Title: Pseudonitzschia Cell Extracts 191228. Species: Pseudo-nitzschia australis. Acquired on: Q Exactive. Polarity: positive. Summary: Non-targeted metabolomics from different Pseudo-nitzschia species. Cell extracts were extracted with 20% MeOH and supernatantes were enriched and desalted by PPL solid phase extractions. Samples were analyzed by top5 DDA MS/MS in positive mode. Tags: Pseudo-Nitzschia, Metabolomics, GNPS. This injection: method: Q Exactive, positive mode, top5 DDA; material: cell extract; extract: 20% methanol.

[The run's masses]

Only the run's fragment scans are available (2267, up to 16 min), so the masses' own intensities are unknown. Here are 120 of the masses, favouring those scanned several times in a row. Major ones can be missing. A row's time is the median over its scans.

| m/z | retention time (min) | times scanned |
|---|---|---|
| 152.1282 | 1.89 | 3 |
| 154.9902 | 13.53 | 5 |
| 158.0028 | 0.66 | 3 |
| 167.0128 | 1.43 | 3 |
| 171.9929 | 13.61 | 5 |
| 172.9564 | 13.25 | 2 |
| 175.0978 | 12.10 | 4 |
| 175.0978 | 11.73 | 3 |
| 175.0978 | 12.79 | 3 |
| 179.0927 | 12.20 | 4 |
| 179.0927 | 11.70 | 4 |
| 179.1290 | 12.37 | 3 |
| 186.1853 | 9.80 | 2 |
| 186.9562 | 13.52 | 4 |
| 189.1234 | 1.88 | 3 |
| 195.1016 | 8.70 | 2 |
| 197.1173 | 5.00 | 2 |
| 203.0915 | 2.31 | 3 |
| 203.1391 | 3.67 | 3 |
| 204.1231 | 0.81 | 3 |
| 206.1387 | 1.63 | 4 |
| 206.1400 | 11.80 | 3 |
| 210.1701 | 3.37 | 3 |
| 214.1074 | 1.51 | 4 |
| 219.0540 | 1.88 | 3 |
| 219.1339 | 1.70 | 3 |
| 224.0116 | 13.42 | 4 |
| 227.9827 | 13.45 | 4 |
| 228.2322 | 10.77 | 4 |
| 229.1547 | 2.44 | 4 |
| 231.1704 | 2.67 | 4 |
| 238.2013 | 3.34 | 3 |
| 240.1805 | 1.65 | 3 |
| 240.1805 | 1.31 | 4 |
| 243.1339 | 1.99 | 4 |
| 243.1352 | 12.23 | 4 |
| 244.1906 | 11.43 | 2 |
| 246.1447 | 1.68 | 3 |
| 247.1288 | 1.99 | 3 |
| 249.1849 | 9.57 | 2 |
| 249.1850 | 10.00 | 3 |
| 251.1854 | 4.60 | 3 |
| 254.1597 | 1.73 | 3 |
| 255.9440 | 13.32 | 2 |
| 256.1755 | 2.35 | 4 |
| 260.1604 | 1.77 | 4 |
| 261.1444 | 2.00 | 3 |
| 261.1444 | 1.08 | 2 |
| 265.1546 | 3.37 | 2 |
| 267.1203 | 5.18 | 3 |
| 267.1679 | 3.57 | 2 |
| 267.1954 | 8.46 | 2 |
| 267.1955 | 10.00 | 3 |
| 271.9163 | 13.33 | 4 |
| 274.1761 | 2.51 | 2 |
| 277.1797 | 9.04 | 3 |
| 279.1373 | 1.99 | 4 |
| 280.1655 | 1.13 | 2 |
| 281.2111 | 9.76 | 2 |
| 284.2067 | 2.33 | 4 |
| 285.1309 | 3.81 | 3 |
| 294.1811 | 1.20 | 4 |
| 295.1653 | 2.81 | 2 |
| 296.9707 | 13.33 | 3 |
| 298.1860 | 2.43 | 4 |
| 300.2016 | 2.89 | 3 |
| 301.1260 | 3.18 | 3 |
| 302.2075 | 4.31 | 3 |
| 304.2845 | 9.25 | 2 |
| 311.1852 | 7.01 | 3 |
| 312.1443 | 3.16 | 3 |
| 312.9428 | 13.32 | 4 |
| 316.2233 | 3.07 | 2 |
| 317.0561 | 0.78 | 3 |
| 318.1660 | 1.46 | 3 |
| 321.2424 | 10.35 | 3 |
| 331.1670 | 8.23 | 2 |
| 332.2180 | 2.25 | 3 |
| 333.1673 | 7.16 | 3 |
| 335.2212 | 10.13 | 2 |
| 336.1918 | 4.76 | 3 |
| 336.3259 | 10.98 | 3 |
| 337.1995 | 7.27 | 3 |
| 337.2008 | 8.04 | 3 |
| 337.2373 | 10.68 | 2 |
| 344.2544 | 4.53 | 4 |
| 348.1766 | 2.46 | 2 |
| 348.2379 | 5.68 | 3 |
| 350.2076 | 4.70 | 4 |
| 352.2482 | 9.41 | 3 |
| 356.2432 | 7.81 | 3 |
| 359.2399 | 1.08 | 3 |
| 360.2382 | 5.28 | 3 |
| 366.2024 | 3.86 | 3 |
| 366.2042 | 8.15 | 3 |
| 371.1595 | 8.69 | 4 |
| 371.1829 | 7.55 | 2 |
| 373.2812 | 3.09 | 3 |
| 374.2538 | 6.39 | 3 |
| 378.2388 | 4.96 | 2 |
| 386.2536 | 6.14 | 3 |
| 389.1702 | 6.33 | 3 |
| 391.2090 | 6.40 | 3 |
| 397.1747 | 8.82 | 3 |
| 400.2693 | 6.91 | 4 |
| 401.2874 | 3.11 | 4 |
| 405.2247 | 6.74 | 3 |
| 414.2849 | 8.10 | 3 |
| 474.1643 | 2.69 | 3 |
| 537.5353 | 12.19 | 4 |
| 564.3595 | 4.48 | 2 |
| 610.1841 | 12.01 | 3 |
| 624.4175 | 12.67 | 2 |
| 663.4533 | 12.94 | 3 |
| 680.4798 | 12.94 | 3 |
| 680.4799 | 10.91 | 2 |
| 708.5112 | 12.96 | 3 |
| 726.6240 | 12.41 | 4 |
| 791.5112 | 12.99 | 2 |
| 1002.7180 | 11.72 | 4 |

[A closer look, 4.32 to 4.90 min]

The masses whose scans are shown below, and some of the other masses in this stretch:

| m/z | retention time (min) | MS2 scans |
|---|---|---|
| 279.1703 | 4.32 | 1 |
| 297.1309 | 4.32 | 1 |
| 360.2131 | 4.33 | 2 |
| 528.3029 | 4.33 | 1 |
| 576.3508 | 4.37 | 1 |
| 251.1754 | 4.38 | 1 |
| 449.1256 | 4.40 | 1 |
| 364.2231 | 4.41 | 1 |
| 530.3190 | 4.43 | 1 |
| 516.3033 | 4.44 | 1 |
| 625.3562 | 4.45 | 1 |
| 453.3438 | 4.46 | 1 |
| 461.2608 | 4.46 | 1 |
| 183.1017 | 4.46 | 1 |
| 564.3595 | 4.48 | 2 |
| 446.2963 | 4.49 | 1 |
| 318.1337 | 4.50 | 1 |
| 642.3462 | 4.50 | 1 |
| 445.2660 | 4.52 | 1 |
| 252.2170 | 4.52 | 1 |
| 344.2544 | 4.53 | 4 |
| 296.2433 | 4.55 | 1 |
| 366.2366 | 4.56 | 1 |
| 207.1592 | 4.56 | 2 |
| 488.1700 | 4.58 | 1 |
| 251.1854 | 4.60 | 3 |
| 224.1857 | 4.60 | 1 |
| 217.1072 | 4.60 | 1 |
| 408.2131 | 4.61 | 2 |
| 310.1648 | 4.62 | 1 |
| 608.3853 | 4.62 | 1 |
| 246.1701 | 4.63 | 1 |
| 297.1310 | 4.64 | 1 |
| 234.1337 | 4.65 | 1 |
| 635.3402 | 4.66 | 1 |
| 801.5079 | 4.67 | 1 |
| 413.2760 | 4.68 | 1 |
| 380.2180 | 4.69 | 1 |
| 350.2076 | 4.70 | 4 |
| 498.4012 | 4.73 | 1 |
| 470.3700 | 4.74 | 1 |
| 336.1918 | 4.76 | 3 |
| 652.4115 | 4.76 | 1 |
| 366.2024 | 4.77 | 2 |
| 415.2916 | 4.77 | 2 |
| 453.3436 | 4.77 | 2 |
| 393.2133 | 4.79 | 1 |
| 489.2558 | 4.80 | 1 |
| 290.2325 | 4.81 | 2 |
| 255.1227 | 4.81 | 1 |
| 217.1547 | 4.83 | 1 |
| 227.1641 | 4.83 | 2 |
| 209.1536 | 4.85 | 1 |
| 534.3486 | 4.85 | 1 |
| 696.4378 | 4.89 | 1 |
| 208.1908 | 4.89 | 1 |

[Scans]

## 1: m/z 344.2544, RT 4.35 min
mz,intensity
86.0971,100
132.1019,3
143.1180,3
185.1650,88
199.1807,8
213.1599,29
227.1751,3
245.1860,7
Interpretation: Tentatively Val-Leu-Ile, CCC(C)C(NC(=O)C(CC(C)C)NC(=O)C(N)C(C)C)C(=O)O or a related isomer (C17H33N3O4, [M+H]+). Confidence 0.51. Class: Polypeptides.
Peaks: 86.0971 = C5H12N+; 185.1650 = C10H21N2O+; 199.1807 = C11H23N2O+; 213.1599 = C11H21N2O2+; 245.1860 = C12H25N2O3+

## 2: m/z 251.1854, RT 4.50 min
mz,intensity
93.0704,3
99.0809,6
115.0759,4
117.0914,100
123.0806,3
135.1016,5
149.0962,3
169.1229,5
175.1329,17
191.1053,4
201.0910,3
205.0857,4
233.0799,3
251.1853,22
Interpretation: C12H27O5+; most likely C12H26O5 as [M+H]+. No structure assigned. Confidence 0.96. Class: Organooxygen compounds.
Peaks: 99.0809 = C6H11O+; 117.0914 = C6H13O2+; 135.1016 = C6H15O3+; 169.1229 = C10H17O2+; 175.1329 = C9H19O3+; 251.1853 = C12H27O5+ (precursor)

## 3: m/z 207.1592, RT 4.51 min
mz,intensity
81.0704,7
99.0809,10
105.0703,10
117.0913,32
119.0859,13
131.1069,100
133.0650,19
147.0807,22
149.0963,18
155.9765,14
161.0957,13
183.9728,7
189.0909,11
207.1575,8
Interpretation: C10H23O4+; most likely C10H22O4 as [M+H]+. No structure assigned. Confidence 0.96. Class: Organooxygen compounds.
Peaks: 81.0704 = C6H9+; 99.0809 = C6H11O+; 105.0703 = C8H9+; 117.0913 = C6H13O2+; 119.0859 = C9H11+; 131.1069 = C7H15O2+; 207.1575 = C10H23O4+ (precursor)

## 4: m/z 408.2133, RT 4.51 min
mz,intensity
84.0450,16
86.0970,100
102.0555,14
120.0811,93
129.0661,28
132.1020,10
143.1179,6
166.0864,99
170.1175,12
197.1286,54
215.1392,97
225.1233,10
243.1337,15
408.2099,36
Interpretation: Tentatively Glu-Ile-Phe, CCC(C)C(NC(=O)C(N)CCC(=O)O)C(=O)NC(Cc1ccccc1)C(=O)O or a related isomer (C20H29N3O6, [M+H]+). Confidence 0.53. Class: Polypeptides.
Peaks: 84.0450 = C4H6NO+; 86.0970 = C5H12N+; 102.0555 = C4H8NO2+; 120.0811 = C8H10N+; 129.0661 = C5H9N2O2+; 132.1020 = C6H14NO2+; 143.1179 = C7H15N2O+; 166.0864 = C9H12NO2+; 170.1175 = C9H16NO2+; 197.1286 = C10H17N2O2+; 215.1392 = C10H19N2O3+; 225.1233 = C11H17N2O3+; 243.1337 = C11H19N2O4+; 408.2099 = C20H30N3O6+ (precursor)

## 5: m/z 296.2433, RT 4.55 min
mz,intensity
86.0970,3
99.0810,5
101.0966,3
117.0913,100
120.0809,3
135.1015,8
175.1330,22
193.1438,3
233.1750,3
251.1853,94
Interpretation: [M+NH4]+ of C14H30O5; best candidate, uncertain: CCOCC(C)OCC(C)OCC(C)OCC(C)O. Confidence 0.62. Class: Organooxygen compounds.
Possible structures for C14H30O5 [M+NH4]+ (probability): CCOCC(C)OCC(C)OCC(C)OCC(C)O: 62%; 2-[2-[2-(2-ethoxypropoxy)propoxy]propoxy]propan-1-ol, CCOC(C)COC(C)COC(C)COC(C)CO: 6%; not listed: 32%
Peaks: 99.0810 = C6H11O+; 117.0913 = C6H13O2+; 135.1015 = C6H15O3+; 251.1853 = C12H27O5+

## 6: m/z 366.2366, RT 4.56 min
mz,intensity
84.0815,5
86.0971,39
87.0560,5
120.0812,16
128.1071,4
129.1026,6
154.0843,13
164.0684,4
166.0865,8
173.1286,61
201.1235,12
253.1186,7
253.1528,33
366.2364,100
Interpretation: This mass peaks at the same time as that of scan 1, and together they fit one molecule, C17H33N3O4, as [M+H]+ there and [M+Na]+ here. That would make the ion C17H33N3NaO4+.
Peaks: 84.0815 = C5H10N+; 86.0971 = C5H12N+; 87.0560 = C3H7N2O+; 120.0812 = C8H10N+; 128.1071 = C7H14NO+; 129.1026 = C6H13N2O+; 154.0843 = C6H13NNaO2+; 164.0684 = C7H11NNaO2+; 166.0865 = C9H12NO2+; 173.1286 = C8H17N2O2+; 201.1235 = C9H17N2O3+; 253.1528 = C11H22N2NaO3+; 366.2364 = C17H33N3NaO4+ (precursor)

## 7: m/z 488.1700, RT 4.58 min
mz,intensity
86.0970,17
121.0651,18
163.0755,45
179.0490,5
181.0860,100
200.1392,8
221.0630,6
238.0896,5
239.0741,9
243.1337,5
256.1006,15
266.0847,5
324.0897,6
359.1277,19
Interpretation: Neutral losses: C5H7NO3 to 359.1277. Small ions: 121.0651 C8H9O+, 86.0970 C5H12N+. Commonly read as 86.0970 (leucine or isoleucine immonium), though other structures fit. Formula candidates: C20H30N3O9S+, score 0.47. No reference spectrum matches.

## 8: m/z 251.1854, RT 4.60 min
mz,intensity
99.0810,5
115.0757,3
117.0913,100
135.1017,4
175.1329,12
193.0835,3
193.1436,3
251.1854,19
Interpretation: The ion is C12H27O5+. Confidence 1.00. Class: Organooxygen compounds.
Peaks: 99.0810 = C6H11O+; 117.0913 = C6H13O2+; 135.1017 = C6H15O3+; 175.1329 = C9H19O3+; 251.1854 = C12H27O5+ (precursor)

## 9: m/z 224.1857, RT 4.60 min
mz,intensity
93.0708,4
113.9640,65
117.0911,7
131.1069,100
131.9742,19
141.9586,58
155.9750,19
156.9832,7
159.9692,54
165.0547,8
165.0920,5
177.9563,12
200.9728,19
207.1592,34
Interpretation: Comes out with scan 3, and the two masses fit one molecule, C10H22O4, as [M+H]+ there and [M+NH4]+ here. So this ion is probably C10H26NO4+.

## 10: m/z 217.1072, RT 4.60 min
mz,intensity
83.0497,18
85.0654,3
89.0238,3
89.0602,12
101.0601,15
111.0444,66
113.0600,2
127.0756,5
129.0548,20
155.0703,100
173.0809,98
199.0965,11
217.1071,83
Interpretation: The ion is C10H17O5+. Confidence 0.99.
Peaks: 83.0497 = C5H7O+; 89.0602 = C4H9O2+; 101.0601 = C5H9O2+; 111.0444 = C6H7O2+; 127.0756 = C7H11O2+; 129.0548 = C6H9O3+; 155.0703 = C8H11O3+; 173.0809 = C8H13O4+; 199.0965 = C10H15O4+; 217.1071 = C10H17O5+ (precursor)

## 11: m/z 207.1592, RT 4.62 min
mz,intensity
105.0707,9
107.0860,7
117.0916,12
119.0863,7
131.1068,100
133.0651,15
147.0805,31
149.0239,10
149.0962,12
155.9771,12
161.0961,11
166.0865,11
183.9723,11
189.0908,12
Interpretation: C10H23O4+; most likely C10H22O4 as [M+H]+. No structure assigned.

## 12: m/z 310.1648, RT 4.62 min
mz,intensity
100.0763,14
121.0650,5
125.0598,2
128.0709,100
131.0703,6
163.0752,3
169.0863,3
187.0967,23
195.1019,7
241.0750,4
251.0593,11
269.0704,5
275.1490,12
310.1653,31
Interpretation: The ion is C16H24NO5+. Confidence 0.99. Class: Carboxylic acids and derivatives.
Peaks: 100.0763 = C5H10NO+; 121.0650 = C8H9O+; 128.0709 = C6H10NO2+; 131.0703 = C6H11O3+; 187.0967 = C9H15O4+; 195.1019 = C11H15O3+; 310.1653 = C16H24NO5+ (precursor)

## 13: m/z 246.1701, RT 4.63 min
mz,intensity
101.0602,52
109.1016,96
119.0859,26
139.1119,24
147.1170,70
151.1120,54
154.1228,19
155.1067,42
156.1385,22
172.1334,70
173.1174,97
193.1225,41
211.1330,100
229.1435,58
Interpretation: The ion is C12H24NO4+. Confidence 1.00.
Peaks: 101.0602 = C5H9O2+; 109.1016 = C8H13+; 119.0859 = C9H11+; 139.1119 = C9H15O+; 147.1170 = C11H15+; 151.1120 = C10H15O+; 154.1228 = C9H16NO+; 155.1067 = C9H15O2+; 156.1385 = C9H18NO+; 172.1334 = C9H18NO2+; 173.1174 = C9H17O3+; 193.1225 = C12H17O2+; 211.1330 = C12H19O3+; 229.1435 = C12H21O4+

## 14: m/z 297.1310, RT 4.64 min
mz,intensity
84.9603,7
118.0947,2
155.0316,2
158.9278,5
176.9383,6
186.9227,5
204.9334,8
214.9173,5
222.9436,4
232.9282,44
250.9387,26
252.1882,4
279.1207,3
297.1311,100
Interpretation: Reads as inorganic or metal-containing ion. Confidence 0.80.

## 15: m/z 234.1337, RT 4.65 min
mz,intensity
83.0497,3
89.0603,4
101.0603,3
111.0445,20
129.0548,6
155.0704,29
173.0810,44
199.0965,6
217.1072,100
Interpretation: The ion is C10H20NO5+. Confidence 1.00.
Peaks: 111.0445 = C6H7O2+; 129.0548 = C6H9O3+; 155.0704 = C8H11O3+; 173.0810 = C8H13O4+; 199.0965 = C10H15O4+; 217.1072 = C10H17O5+

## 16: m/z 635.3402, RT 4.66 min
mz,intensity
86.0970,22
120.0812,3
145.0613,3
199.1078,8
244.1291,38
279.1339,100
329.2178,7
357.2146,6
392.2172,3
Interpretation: Ion formula probably C30H47N6O9+. Confidence 0.84.
Possible structures for C30H46N6O9 [M+H]+ (probability): CCC(C)C(NC(=O)C(CC(=O)O)NC(=O)C(N)CCCCN)C(=O)N1CCCC1C(=O)NC(Cc1ccc(O)cc1)C(=O)O: 12%; CCC(C)C(NC(=O)CNC(C)=O)C(=O)NC(CCC(O)CN)C(=O)N1CCCC1C(=O)NC(Cc1ccc(O)cc1)C(=O)O (in silico): 7%; CCC(C)C(N)C(=O)NC(CCCCN)C(=O)NC(CC(=O)O)C(=O)N1CC(O)CC1C(=O)NC(Cc1ccccc1)C(=O)O (in silico): 5%; CC(C)C(NC(=O)C(N)CCC(=O)O)C(=O)NC(CCCCN)C(=O)N1CCCC1C(=O)NC(Cc1ccc(O)cc1)C(=O)O (in silico): 3%; not listed: 73%
Peaks: 86.0970 = C5H12N+; 199.1078 = C9H15N2O3+; 244.1291 = C10H18N3O4+; 279.1339 = C14H19N2O4+; 357.2146 = C16H29N4O5+

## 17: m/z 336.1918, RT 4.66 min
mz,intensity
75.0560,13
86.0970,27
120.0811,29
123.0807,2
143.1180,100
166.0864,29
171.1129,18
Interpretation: C17H26N3O4+; most likely C17H25N3O4 as [M+H]+. No structure assigned. Confidence 0.99.
Possible structures for C17H25N3O4 [M+H]+ (probability): Gly-Leu-Phe, CC(C)CC(NC(=O)CN)C(=O)NC(Cc1ccccc1)C(=O)O: 14%; Leu-Gly-Phe, CC(C)CC(N)C(=O)NCC(=O)NC(Cc1ccccc1)C(=O)O: 5%; Val-Ala-Phe, CC(NC(=O)C(N)C(C)C)C(=O)NC(Cc1ccccc1)C(=O)O: 4%; not listed: 77%
Peaks: 75.0560 = C2H7N2O+; 86.0970 = C5H12N+; 120.0811 = C8H10N+; 143.1180 = C7H15N2O+; 166.0864 = C9H12NO2+; 171.1129 = C8H15N2O2+

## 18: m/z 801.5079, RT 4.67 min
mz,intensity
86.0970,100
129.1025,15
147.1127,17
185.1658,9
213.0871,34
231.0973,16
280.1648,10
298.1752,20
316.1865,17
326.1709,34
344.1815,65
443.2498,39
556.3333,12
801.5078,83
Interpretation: Small ions: 147.1127 C6H15N2O2+, 129.1025 C6H13N2O+, 86.0970 C5H12N+. Commonly read as 86.0970 (leucine or isoleucine immonium), though other structures fit. No formula scored well. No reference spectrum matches.

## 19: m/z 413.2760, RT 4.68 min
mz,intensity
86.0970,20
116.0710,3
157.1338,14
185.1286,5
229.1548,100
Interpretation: C20H37N4O5+; most likely C20H36N4O5 as [M+H]+. No structure assigned. Confidence 0.98. Class: Polypeptides.
Peaks: 86.0970 = C5H12N+; 157.1338 = C8H17N2O+; 185.1286 = C9H17N2O2+; 229.1548 = C11H21N2O3+

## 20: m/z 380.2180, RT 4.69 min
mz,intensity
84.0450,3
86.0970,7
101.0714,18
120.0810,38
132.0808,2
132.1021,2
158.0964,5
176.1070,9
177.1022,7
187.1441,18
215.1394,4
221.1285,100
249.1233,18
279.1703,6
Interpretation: C19H30N3O5+; most likely C19H29N3O5 as [M+H]+. No structure assigned. Confidence 0.98.
Possible structures for C19H29N3O5 [M+H]+ (probability): Thr-Phe-Ile, CCC(C)C(NC(=O)C(Cc1ccccc1)NC(=O)C(N)C(C)O)C(=O)O: 16%; Thr-Phe-Leu, CC(C)CC(NC(=O)C(Cc1ccccc1)NC(=O)C(N)C(C)O)C(=O)O: 5%; not listed: 79%
Peaks: 86.0970 = C5H12N+; 101.0714 = C4H9N2O+; 120.0810 = C8H10N+; 158.0964 = C11H12N+; 176.1070 = C11H14NO+; 177.1022 = C10H13N2O+; 187.1441 = C9H19N2O2+; 215.1394 = C10H19N2O3+; 221.1285 = C12H17N2O2+; 249.1233 = C13H17N2O3+; 279.1703 = C15H23N2O3+

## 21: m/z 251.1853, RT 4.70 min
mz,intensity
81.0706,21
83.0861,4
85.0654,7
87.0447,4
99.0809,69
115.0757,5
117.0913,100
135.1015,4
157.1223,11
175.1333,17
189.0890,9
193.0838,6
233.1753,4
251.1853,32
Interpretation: C12H27O5+; most likely C12H26O5 as [M+H]+. No structure assigned. Confidence 0.96.
Peaks: 81.0706 = C6H9+; 83.0861 = C6H11+; 85.0654 = C5H9O+; 87.0447 = C4H7O2+; 99.0809 = C6H11O+; 115.0757 = C6H11O2+; 117.0913 = C6H13O2+; 135.1015 = C6H15O3+; 157.1223 = C9H17O2+; 175.1333 = C9H19O3+; 233.1753 = C12H25O4+; 251.1853 = C12H27O5+ (precursor)

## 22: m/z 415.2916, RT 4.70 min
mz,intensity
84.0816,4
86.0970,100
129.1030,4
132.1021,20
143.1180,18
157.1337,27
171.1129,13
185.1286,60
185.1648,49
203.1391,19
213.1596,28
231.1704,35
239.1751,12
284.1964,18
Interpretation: C20H39N4O5+; most likely C20H38N4O5 as [M+H]+. No structure assigned. Confidence 0.96.
Peaks: 86.0970 = C5H12N+; 129.1030 = C6H13N2O+; 132.1021 = C6H14NO2+; 143.1180 = C7H15N2O+; 157.1337 = C8H17N2O+; 171.1129 = C8H15N2O2+; 185.1286 = C9H17N2O2+; 185.1648 = C10H21N2O+; 203.1391 = C9H19N2O3+; 213.1596 = C11H21N2O2+; 231.1704 = C11H23N2O3+; 239.1751 = C13H23N2O2+; 284.1964 = C14H26N3O3+

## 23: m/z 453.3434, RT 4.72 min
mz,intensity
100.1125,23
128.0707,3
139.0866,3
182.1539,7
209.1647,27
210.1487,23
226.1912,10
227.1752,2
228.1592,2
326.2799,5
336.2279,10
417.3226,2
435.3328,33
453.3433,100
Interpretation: The ion is C24H45N4O4+. Confidence 1.00. Class: Lactams.
Peaks: 100.1125 = C6H14N+; 128.0707 = C6H10NO2+; 139.0866 = C7H11N2O+; 182.1539 = C11H20NO+; 209.1647 = C12H21N2O+; 210.1487 = C12H20NO2+; 226.1912 = C12H24N3O+; 227.1752 = C12H23N2O2+; 228.1592 = C12H22NO3+; 326.2799 = C18H36N3O2+; 336.2279 = C18H30N3O3+; 417.3226 = C24H41N4O2+; 435.3328 = C24H43N4O3+; 453.3433 = C24H45N4O4+ (precursor)

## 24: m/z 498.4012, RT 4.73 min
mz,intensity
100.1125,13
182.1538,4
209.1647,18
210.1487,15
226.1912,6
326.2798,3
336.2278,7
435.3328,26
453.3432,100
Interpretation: Ion formula probably C25H56NO8+. The call may need more than this one scan. Confidence 0.55.
Possible structures for C25H52O8 [M+NH4]+ (probability): CCCCCCCCCCCOCCOCCOCCOCCOCCOCCOCCO: 29%; not listed: 71%
Peaks: 210.1487 = C12H20NO2+; 435.3328 = C23H47O7+; 453.3432 = C23H49O8+

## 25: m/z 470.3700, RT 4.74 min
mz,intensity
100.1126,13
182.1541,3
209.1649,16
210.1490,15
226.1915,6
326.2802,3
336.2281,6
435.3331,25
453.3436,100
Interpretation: [M+NH4]+ of C24H44N4O4; best candidate, uncertain: O=C1CCCCC(=O)NCCCCCCNC(=O)CCCCC(=O)NCCCCCCN1. Confidence 0.68. Class: Lactams.
Possible structures for C24H44N4O4 [M+NH4]+ (probability): O=C1CCCCC(=O)NCCCCCCNC(=O)CCCCC(=O)NCCCCCCN1: 68%; not listed: 32%
Peaks: 100.1126 = C6H14N+; 209.1649 = C12H21N2O+; 210.1490 = C12H20NO2+; 226.1915 = C12H24N3O+; 435.3331 = C24H43N4O3+; 453.3436 = C24H45N4O4+

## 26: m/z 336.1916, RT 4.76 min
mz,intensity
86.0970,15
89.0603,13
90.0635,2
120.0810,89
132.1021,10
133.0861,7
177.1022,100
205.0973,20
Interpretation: C17H26N3O4+; most likely C17H25N3O4 as [M+H]+. No structure assigned. Confidence 0.99.
Possible structures for C17H25N3O4 [M+H]+ (probability): Gly-Phe-Leu, CC(C)CC(NC(=O)C(Cc1ccccc1)NC(=O)CN)C(=O)O: 20%; Gly-Phe-Ile, CCC(C)C(NC(=O)C(Cc1ccccc1)NC(=O)CN)C(=O)O: 6%; Phe-Gly-Leu, CC(C)CC(NC(=O)CNC(=O)C(N)Cc1ccccc1)C(=O)O: 3%; not listed: 71%
Peaks: 86.0970 = C5H12N+; 120.0810 = C8H10N+; 132.1021 = C6H14NO2+; 177.1022 = C10H13N2O+; 205.0973 = C11H13N2O2+

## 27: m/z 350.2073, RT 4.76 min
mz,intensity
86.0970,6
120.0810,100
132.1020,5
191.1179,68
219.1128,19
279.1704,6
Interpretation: C18H28N3O4+; most likely C18H27N3O4 as [M+H]+. No structure assigned. Confidence 0.98.
Possible structures for C18H27N3O4 [M+H]+ (probability): Ala-Phe-Leu, CC(C)CC(NC(=O)C(Cc1ccccc1)NC(=O)C(C)N)C(=O)O: 16%; Ala-Phe-Ile, CCC(C)C(NC(=O)C(Cc1ccccc1)NC(=O)C(C)N)C(=O)O: 12%; not listed: 72%
Peaks: 86.0970 = C5H12N+; 120.0810 = C8H10N+; 132.1020 = C6H14NO2+; 191.1179 = C11H15N2O+; 219.1128 = C12H15N2O2+; 279.1704 = C15H23N2O3+

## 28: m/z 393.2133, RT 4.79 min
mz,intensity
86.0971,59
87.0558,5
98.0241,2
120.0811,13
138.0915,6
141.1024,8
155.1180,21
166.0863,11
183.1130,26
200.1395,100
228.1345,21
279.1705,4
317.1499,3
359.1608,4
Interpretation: Tentatively Asn-Ile-Phe, CCC(C)C(NC(=O)C(N)CC(N)=O)C(=O)NC(Cc1ccccc1)C(=O)O or a related isomer (C19H28N4O5, [M+H]+). Confidence 0.52. Class: Polypeptides.
Possible structures for C19H28N4O5 [M+H]+ (probability): Asn-Ile-Phe, CCC(C)C(NC(=O)C(N)CC(N)=O)C(=O)NC(Cc1ccccc1)C(=O)O: 10%; Asn-Leu-Phe, CC(C)CC(NC(=O)C(N)CC(N)=O)C(=O)NC(Cc1ccccc1)C(=O)O: 8%; not listed: 82%
Peaks: 86.0971 = C5H12N+; 87.0558 = C3H7N2O+; 120.0811 = C8H10N+; 138.0915 = C8H12NO+; 141.1024 = C7H13N2O+; 155.1180 = C8H15N2O+; 166.0863 = C9H12NO2+; 183.1130 = C9H15N2O2+; 200.1395 = C9H18N3O2+; 228.1345 = C10H18N3O3+

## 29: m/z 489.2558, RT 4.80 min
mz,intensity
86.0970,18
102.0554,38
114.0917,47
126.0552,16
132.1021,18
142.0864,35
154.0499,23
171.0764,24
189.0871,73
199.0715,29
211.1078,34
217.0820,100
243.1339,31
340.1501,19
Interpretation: Ion formula probably C21H37N4O9+. Confidence 0.84.
Peaks: 86.0970 = C5H12N+; 102.0554 = C4H8NO2+; 114.0917 = C6H12NO+; 126.0552 = C6H8NO2+; 132.1021 = C6H14NO2+; 142.0864 = C7H12NO2+; 154.0499 = C7H8NO3+; 171.0764 = C7H11N2O3+; 189.0871 = C7H13N2O4+; 199.0715 = C8H11N2O4+; 211.1078 = C10H15N2O3+; 217.0820 = C8H13N2O5+; 243.1339 = C11H19N2O4+; 340.1501 = C15H22N3O6+

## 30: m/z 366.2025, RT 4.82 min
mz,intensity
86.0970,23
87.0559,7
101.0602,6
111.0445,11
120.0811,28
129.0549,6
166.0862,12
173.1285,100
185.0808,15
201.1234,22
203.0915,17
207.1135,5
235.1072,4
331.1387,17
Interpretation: Tentatively Ser-Leu-Phe, CC(C)CC(NC(=O)C(N)CO)C(=O)NC(Cc1ccccc1)C(=O)O or a related isomer (C18H27N3O5, [M+H]+). Confidence 0.52. Class: Polypeptides.
Possible structures for C18H27N3O5 [M+H]+ (probability): Ser-Leu-Phe, CC(C)CC(NC(=O)C(N)CO)C(=O)NC(Cc1ccccc1)C(=O)O: 26%; Ser-Ile-Phe, CCC(C)C(NC(=O)C(N)CO)C(=O)NC(Cc1ccccc1)C(=O)O: 7%; not listed: 67%
Peaks: 86.0970 = C5H12N+; 87.0559 = C3H7N2O+; 101.0602 = C5H9O2+; 111.0445 = C6H7O2+; 120.0811 = C8H10N+; 129.0549 = C6H9O3+; 166.0862 = C9H12NO2+; 173.1285 = C8H17N2O2+; 185.0808 = C9H13O4+; 201.1234 = C9H17N2O3+; 203.0915 = C9H15O5+; 207.1135 = C11H15N2O2+; 235.1072 = C12H15N2O3+

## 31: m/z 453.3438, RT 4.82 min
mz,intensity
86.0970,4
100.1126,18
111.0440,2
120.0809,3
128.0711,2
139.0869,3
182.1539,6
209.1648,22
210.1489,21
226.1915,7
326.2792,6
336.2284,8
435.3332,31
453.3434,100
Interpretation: Elutes with scan 25, and the two masses fit one molecule, C24H44N4O4, as [M+NH4]+ there and [M+H]+ here. That would make the ion C24H45N4O4+.
Peaks: 86.0970 = C5H12N+; 100.1126 = C6H14N+; 111.0440 = C6H7O2+; 120.0809 = C8H10N+; 128.0711 = C6H10NO2+; 139.0869 = C7H11N2O+; 182.1539 = C11H20NO+; 209.1648 = C12H21N2O+; 210.1489 = C12H20NO2+; 226.1915 = C12H24N3O+; 336.2284 = C18H30N3O3+; 435.3332 = C24H43N4O3+; 453.3434 = C24H45N4O4+ (precursor)

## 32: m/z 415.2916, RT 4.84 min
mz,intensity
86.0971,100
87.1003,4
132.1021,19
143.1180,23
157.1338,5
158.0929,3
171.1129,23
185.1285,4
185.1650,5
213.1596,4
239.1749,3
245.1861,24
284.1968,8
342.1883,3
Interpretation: C20H39N4O5+; most likely C20H38N4O5 as [M+H]+. No structure assigned. Confidence 0.96.
Peaks: 86.0971 = C5H12N+; 132.1021 = C6H14NO2+; 143.1180 = C7H15N2O+; 157.1338 = C8H17N2O+; 171.1129 = C8H15N2O2+; 185.1285 = C9H17N2O2+; 185.1650 = C10H21N2O+; 245.1861 = C12H25N2O3+; 284.1968 = C14H26N3O3+

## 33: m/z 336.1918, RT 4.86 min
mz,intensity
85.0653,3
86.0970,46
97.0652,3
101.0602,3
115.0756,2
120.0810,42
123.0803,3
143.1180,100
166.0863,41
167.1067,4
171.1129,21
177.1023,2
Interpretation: C17H26N3O4+; most likely C17H25N3O4 as [M+H]+. No structure assigned. Confidence 0.99.
Possible structures for C17H25N3O4 [M+H]+ (probability): Gly-Leu-Phe, CC(C)CC(NC(=O)CN)C(=O)NC(Cc1ccccc1)C(=O)O: 14%; Leu-Gly-Phe, CC(C)CC(N)C(=O)NCC(=O)NC(Cc1ccccc1)C(=O)O: 5%; Val-Ala-Phe, CC(NC(=O)C(N)C(C)C)C(=O)NC(Cc1ccccc1)C(=O)O: 4%; not listed: 77%
Peaks: 86.0970 = C5H12N+; 120.0810 = C8H10N+; 143.1180 = C7H15N2O+; 166.0863 = C9H12NO2+; 171.1129 = C8H15N2O2+

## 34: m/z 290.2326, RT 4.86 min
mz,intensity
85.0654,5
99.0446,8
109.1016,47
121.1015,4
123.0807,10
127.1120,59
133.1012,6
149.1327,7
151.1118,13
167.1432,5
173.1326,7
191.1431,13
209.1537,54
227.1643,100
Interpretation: C15H32NO4+; most likely C15H28O4 as [M+NH4]+. No structure assigned. Confidence 0.84.
Peaks: 85.0654 = C5H9O+; 99.0446 = C5H7O2+; 109.1016 = C8H13+; 123.0807 = C8H11O+; 127.1120 = C8H15O+; 133.1012 = C10H13+; 149.1327 = C11H17+; 151.1118 = C10H15O+; 173.1326 = C13H17+; 191.1431 = C13H19O+; 209.1537 = C13H21O2+; 227.1643 = C13H23O3+

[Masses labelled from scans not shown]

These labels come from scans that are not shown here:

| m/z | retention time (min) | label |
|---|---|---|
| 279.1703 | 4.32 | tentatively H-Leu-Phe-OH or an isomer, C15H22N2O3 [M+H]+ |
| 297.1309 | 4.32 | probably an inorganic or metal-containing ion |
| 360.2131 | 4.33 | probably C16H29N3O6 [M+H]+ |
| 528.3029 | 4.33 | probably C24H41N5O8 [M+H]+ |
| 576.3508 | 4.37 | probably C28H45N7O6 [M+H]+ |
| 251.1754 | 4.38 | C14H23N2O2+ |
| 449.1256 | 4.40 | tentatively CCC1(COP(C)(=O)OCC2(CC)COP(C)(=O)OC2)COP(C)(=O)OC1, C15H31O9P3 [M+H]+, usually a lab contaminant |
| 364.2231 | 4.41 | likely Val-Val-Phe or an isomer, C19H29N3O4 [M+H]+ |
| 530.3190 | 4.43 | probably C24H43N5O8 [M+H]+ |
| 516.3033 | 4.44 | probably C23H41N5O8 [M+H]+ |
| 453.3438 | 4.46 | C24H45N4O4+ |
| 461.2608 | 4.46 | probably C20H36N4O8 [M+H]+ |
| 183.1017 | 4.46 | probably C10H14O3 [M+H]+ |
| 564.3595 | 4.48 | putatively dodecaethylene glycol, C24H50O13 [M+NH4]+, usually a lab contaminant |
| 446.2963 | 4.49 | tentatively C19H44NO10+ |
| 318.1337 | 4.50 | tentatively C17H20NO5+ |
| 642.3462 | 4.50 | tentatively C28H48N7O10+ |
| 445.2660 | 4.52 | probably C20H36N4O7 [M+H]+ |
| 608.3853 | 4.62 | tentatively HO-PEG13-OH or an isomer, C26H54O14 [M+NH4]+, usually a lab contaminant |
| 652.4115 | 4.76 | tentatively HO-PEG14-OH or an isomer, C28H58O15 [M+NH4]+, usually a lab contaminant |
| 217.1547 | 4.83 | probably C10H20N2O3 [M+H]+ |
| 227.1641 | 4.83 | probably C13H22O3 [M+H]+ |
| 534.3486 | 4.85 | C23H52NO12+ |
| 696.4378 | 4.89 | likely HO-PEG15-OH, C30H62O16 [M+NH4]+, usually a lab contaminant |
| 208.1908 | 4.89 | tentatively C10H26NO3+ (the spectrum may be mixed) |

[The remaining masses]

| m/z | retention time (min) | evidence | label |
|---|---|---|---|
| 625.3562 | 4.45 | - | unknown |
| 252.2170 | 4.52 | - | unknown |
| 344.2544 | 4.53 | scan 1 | tentatively Val-Leu-Ile or an isomer, C17H33N3O4 [M+H]+ |
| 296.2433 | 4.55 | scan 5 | tentatively CCOCC(C)OCC(C)OCC(C)OCC(C)O, C14H30O5 [M+NH4]+, usually a lab contaminant |
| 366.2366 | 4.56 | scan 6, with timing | probably [M+Na]+ of the molecule that gives 344.2544 (tentatively Val-Leu-Ile or an isomer) |
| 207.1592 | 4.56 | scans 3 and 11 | probably C10H22O4 [M+H]+ |
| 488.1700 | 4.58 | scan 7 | unknown |
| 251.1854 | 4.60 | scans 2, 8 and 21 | probably C12H26O5 [M+H]+ |
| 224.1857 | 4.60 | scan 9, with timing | probably [M+NH4]+ of the molecule that gives 207.1592 (C10H22O4) |
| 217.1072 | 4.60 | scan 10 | C10H17O5+ |
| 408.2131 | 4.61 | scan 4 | tentatively Glu-Ile-Phe or an isomer, C20H29N3O6 [M+H]+ |
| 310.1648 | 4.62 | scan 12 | C16H24NO5+ |
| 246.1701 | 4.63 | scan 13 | C12H24NO4+ |
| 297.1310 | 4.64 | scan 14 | probably an inorganic or metal-containing ion |
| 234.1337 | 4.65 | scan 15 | C10H20NO5+ |
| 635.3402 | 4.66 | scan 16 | tentatively C30H47N6O9+ |
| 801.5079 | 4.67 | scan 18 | unknown |
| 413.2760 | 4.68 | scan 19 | probably C20H36N4O5 [M+H]+ |
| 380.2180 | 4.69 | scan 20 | probably C19H29N3O5 [M+H]+ |
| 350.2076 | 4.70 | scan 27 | probably C18H27N3O4 [M+H]+ |
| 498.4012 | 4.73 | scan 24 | tentatively C25H56NO8+ |
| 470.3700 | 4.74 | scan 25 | tentatively O=C1CCCCC(=O)NCCCCCCNC(=O)CCCCC(=O)NCCCCCCN1, C24H44N4O4 [M+NH4]+, usually a lab contaminant |
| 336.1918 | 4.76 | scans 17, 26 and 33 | probably C17H25N3O4 [M+H]+ |
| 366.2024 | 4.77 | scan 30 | tentatively Ser-Leu-Phe or an isomer, C18H27N3O5 [M+H]+ |
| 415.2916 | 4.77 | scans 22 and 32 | probably C20H38N4O5 [M+H]+ |
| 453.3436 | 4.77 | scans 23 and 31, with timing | probably [M+H]+ of the molecule that gives 470.3700 (tentatively O=C1CCCCC(=O)NCCCCCCNC(=O)CCCCC(=O)NCCCCCCN1), usually a lab contaminant |
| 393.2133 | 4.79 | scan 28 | tentatively Asn-Ile-Phe or an isomer, C19H28N4O5 [M+H]+ |
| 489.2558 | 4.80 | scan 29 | tentatively C21H37N4O9+ |
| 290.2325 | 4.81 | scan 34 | probably C15H28O4 [M+NH4]+ |
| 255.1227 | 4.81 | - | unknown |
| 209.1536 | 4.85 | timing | probably [M+H-H2O]+ of the molecule that gives 227.1641 (C13H22O3) |

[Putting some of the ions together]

- At 4.53 min, 2 masses probably come from one molecule, tentatively Val-Leu-Ile or an isomer (C17H33N3O4): 344.2544 [M+H]+ and 366.2366 [M+Na]+.
- At 4.56 min, 2 masses probably come from one molecule, C10H22O4: 207.1592 [M+H]+ and 224.1857 [M+NH4]+.
- At 4.74 min, 2 masses probably come from one molecule, tentatively O=C1CCCCC(=O)NCCCCCCNC(=O)CCCCC(=O)NCCCCCCN1 (C24H44N4O4), usually a lab contaminant: 470.3700 [M+NH4]+ and 453.3436 [M+H]+.
- At 4.83 min, 2 masses probably come from one molecule, C13H22O3: 227.1641 [M+H]+ and 209.1536 [M+H-H2O]+.